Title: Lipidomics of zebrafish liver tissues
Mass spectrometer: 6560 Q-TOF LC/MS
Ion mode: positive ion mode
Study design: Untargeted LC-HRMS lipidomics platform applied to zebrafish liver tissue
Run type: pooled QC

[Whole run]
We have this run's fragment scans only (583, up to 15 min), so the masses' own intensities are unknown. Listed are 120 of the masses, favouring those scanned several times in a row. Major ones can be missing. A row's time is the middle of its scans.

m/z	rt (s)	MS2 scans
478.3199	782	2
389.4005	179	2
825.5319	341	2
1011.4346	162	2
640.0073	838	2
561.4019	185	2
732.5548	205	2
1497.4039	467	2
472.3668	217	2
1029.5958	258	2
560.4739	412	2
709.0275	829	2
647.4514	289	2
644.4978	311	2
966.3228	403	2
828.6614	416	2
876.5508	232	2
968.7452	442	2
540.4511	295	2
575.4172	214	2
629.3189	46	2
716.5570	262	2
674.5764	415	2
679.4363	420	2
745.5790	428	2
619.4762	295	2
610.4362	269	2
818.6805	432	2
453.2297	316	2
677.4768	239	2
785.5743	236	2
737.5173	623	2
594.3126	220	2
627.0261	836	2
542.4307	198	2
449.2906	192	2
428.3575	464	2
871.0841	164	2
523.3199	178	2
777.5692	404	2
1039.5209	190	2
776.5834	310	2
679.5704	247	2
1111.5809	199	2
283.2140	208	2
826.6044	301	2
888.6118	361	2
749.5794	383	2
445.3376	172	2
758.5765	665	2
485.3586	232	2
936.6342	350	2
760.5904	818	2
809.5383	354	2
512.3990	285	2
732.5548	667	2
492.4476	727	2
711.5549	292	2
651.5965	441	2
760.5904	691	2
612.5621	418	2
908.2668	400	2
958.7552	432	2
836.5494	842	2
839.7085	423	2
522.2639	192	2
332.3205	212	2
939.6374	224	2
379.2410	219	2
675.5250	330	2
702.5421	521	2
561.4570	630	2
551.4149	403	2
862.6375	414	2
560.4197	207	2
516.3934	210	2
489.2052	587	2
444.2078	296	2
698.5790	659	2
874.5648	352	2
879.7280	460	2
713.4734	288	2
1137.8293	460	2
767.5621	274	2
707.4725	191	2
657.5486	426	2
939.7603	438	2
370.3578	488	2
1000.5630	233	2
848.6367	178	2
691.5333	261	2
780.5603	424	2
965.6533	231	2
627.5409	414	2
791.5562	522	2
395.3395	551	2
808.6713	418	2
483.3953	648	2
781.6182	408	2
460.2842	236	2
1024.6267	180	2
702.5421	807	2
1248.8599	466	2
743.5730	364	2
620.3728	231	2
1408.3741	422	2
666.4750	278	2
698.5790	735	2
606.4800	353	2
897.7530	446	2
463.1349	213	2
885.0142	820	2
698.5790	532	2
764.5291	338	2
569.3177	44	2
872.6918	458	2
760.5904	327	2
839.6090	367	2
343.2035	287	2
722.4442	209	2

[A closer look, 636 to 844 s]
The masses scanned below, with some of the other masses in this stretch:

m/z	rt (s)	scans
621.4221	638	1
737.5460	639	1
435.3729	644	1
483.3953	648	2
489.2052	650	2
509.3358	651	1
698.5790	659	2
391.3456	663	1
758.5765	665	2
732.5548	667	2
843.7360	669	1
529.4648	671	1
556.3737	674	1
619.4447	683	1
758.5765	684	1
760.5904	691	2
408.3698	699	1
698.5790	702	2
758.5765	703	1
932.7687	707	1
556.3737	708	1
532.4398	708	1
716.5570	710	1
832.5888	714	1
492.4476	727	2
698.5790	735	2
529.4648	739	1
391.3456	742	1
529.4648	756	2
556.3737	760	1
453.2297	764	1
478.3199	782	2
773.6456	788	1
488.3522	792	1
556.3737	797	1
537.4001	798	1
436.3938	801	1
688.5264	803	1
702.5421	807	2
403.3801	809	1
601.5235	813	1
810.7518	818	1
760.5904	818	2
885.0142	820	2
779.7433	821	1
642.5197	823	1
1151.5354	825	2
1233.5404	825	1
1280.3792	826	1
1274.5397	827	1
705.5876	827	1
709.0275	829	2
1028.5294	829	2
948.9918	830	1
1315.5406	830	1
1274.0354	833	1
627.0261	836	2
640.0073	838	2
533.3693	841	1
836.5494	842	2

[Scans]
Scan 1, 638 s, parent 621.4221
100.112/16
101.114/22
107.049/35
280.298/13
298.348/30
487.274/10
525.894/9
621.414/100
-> Ion formula probably C30H62NaO11+. Another ion of the same compound would help confirm this.

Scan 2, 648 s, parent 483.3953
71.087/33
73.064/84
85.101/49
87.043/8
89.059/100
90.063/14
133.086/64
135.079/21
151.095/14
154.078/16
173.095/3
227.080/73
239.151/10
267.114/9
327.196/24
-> Low-mass fragments fit 89.059 C4H9O2+, 87.043 C4H7O2+, 85.101 C6H13+. Commonly read as 89.059 (polyethylene glycol unit), though other structures fit. Formula: undetermined. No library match.

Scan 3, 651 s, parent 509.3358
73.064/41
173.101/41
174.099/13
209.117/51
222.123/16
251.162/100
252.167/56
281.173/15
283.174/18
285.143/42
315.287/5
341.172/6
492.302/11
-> Ion formula probably C28H46NO7+. The selected precursor is its M+1 isotope peak.

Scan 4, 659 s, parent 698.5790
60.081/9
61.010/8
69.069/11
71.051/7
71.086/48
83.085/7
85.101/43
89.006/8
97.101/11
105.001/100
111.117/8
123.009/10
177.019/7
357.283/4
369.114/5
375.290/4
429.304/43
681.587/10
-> Low-mass fragments fit 111.117 C8H15+, 97.101 C7H13+, 85.101 C6H13+, 83.085 C6H11+, 71.086 C5H11+, 69.069 C5H9+, 60.081 C3H10N+. Formula: undetermined. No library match.

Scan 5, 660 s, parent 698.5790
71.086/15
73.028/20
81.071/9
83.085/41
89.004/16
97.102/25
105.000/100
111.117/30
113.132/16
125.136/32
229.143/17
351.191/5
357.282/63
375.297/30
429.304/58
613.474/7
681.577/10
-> Low-mass fragments fit 113.132 C8H17+, 111.117 C8H15+, 97.102 C7H13+, 83.085 C6H11+, 81.071 C6H9+, 73.028 C3H5O2+, 71.086 C5H11+. Formula: undetermined. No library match.

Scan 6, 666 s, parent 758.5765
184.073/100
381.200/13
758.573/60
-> Likely the lipid PC 34:2 (C42H80NO8P, [M+H]+). A better scan would help confirm this.
Assigned peaks:
184.073 C5H15NO4P+
758.573 C42H81NO8P+ (precursor)

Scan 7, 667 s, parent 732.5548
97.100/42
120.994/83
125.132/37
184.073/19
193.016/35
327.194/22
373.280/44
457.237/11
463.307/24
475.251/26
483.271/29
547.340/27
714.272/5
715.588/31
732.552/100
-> Low-mass fragments fit 125.132 C9H17+, 97.100 C7H13+. Formula: undetermined. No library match.

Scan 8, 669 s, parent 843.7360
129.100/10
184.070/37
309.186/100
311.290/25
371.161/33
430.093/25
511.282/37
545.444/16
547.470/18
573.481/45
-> A weak lead: SM 44:1;O2, C49H99N2O6P, [M+H]+.

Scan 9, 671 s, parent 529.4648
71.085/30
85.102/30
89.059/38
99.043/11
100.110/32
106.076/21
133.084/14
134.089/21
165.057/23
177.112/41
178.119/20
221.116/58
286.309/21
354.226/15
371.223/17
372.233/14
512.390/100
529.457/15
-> Low-mass fragments fit 89.059 C4H9O2+, 85.102 C6H13+, 71.085 C5H11+. Commonly read as 89.059 (polyethylene glycol unit), though other structures fit. Formula: undetermined. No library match.

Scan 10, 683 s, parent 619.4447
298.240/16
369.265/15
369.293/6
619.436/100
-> Ion formula probably C31H64NaO10+. Another ion of the same compound would help confirm this.

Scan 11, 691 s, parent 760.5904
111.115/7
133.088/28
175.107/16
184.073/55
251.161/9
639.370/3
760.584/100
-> Fragments are those of a phosphatidylcholine. Mass fits PC 34:1, C42H82NO8P, as [M+H]+. Sum composition; the individual chains are not resolved.
Assigned peaks:
184.073 C5H15NO4P+
760.584 C42H83NO8P+ (precursor)

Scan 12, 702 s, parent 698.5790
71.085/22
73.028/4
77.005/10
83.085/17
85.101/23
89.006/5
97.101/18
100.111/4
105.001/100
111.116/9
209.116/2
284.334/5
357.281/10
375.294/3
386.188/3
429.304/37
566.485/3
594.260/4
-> Low-mass fragments fit 111.116 C8H15+, 97.101 C7H13+, 85.101 C6H13+, 83.085 C6H11+, 71.085 C5H11+. Formula: undetermined. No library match.

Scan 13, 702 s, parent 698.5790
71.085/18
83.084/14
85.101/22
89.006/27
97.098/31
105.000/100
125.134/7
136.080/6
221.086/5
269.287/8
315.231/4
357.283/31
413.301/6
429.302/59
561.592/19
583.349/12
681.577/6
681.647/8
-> Low-mass fragments fit 85.101 C6H13+, 71.085 C5H11+. Formula: undetermined. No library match.

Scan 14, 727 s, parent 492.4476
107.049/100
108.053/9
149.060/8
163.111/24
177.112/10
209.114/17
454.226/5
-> Candidate ion formulas, none certain: C31H58NO3+, score 0.23. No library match.

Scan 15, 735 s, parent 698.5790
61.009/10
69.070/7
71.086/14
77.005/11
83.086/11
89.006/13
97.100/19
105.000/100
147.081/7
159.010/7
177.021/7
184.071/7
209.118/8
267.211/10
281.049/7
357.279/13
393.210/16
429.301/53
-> Low-mass fragments fit 83.086 C6H11+, 71.086 C5H11+, 69.070 C5H9+. Formula: undetermined. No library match.

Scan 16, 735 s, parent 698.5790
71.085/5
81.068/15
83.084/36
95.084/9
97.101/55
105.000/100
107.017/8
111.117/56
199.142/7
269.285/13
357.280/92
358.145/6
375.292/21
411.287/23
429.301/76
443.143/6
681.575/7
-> Low-mass fragments fit 111.117 C8H15+, 97.101 C7H13+, 71.085 C5H11+. Formula: undetermined. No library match.

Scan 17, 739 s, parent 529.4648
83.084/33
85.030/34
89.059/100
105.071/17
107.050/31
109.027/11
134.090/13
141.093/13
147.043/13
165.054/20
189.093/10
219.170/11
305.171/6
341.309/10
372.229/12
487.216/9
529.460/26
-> Low-mass fragments fit 107.050 C7H7O+, 89.059 C4H9O2+. Commonly read as 89.059 (polyethylene glycol unit), though other structures fit. Formula: undetermined. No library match.

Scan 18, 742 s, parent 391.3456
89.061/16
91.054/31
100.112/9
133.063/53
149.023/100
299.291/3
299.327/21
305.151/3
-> Low-mass fragments fit 100.112 C6H14N+, 91.054 C7H7+. Commonly read as 91.054 (benzyl or tropylium), though other structures fit. Formula: undetermined. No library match.

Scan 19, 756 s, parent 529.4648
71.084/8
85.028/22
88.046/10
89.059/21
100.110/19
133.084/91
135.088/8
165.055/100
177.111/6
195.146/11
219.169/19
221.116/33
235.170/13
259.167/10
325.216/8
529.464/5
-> Low-mass fragments fit 89.059 C4H9O2+, 85.028 C4H5O2+, 71.084 C5H11+. Commonly read as 89.059 (polyethylene glycol unit), though other structures fit. Formula: undetermined. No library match.

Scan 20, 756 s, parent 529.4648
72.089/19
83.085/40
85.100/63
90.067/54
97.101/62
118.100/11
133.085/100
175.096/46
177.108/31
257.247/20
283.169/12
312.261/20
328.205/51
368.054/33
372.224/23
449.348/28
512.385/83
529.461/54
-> Low-mass fragments fit 97.101 C7H13+, 83.085 C6H11+. Formula: undetermined. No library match.

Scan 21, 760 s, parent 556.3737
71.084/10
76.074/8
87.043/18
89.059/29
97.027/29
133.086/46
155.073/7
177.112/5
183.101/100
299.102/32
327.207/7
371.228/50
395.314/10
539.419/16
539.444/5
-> Low-mass fragments fit 89.059 C4H9O2+, 87.043 C4H7O2+. Commonly read as 89.059 (polyethylene glycol unit), though other structures fit. Formula: undetermined. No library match.

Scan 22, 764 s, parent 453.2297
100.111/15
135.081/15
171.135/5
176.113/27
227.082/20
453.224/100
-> Low-mass fragments fit 135.081 C9H11O+, 100.111 C6H14N+. Formula: undetermined. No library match.

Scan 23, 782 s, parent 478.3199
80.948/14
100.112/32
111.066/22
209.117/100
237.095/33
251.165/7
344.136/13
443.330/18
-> Low-mass fragments fit 111.066 C4H7N4+, 100.112 C6H14N+. Formula: undetermined. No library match.

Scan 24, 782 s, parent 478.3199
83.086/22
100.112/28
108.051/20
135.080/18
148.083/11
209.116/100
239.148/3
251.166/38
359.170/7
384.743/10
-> Candidate ion formulas, none certain: C27H44NO6+, score 0.53. Assuming C27H44NO6+: peaks explained: 209.116 C12H17O3+, 135.080 C9H11O+, 100.112 C6H14N+, 83.086 C6H11+. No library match.

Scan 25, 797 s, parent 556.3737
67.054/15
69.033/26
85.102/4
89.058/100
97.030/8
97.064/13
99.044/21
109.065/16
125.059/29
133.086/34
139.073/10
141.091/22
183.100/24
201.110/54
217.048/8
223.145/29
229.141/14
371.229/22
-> Low-mass fragments fit 109.065 C7H9O+, 99.044 C5H7O2+, 67.054 C5H7+. Formula: undetermined. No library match.

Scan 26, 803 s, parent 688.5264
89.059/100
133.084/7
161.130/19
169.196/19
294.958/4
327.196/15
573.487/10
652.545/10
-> Ion C34H74NO12+, likely [M+NH4]+ of C34H70O12; structure open. Likely class: Organooxygen compounds.
Ranked candidates for C34H70O12 [M+NH4]+:
CCCCCCCCCCCCOCCOCCOCCOCCOCCOCCOCCOCCOCCOCCOCCO: 0.43
CCCCCCCOCCOCCOCCOCCOCCOCCOCCOCCOCCOCCOCCOCCCCC: 0.06
CCCCCCOCCOCCOCCOCCOCCOCCOCCOCCOCCOCCOCCOCCCCCC: 0.05
CCCCCCCCCOCCOCCOCCOCCOCCOCCOCCOCCOCCOCCOCCOCCC: 0.03
other: 0.43
Assigned peaks:
89.059 C4H9O2+
169.196 C12H25+
327.196 C21H27O3+

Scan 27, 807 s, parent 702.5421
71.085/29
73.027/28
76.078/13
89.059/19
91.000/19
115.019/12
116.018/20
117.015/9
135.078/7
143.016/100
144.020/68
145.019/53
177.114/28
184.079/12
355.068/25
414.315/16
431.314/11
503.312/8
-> Low-mass fragments fit 89.059 C4H9O2+, 73.027 C3H5O2+, 71.085 C5H11+. Commonly read as 89.059 (polyethylene glycol unit), though other structures fit. Formula: undetermined. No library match.

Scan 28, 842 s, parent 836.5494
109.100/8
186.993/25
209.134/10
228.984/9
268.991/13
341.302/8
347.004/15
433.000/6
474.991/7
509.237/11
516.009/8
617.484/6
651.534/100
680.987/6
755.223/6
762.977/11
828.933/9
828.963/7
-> PS 40:6, C46H78NO10P, [M+H]+; phosphatidylserine by its class-specific fragments.
Assigned peaks:
109.100 C8H13+
341.302 C21H41O3+

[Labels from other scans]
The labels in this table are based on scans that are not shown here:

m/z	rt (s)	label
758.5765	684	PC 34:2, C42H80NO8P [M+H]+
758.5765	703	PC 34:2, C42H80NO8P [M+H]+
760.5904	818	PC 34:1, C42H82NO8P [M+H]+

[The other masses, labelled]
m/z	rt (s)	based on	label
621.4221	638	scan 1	tentatively C30H62NaO11+
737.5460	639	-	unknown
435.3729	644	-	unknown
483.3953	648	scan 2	unknown
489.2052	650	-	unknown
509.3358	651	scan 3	perhaps an isotope peak of C28H46NO7+
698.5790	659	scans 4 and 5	unknown
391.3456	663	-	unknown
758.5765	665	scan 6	likely PC 34:2, C42H80NO8P [M+H]+
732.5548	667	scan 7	unknown
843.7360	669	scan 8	tentatively SM 44:1;O2, C49H99N2O6P [M+H]+
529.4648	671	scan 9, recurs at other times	unknown (perhaps background, or a peak's tail)
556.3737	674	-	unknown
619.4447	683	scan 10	tentatively C31H64NaO10+
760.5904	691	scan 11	PC 34:1, C42H82NO8P [M+H]+
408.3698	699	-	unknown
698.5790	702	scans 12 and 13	unknown
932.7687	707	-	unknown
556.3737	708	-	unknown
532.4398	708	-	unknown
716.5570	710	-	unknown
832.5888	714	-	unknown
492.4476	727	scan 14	unknown
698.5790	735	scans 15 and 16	unknown
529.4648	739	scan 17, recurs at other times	unknown (perhaps background, or a peak's tail)
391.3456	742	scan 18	unknown
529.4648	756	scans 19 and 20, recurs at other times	unknown (perhaps background, or a peak's tail)
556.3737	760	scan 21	unknown
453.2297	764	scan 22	unknown
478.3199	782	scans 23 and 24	unknown
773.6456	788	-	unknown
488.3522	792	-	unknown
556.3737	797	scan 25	unknown
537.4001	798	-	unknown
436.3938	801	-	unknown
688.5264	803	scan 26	probably C34H70O12 [M+NH4]+
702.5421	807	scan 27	unknown
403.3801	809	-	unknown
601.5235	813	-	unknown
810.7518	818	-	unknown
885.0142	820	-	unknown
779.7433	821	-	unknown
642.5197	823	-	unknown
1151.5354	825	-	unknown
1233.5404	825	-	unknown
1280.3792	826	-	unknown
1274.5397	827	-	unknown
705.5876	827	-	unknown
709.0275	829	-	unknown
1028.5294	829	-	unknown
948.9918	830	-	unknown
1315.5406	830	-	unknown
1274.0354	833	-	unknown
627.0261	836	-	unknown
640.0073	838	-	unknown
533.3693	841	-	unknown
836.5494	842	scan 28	PS 40:6, C46H78NO10P [M+H]+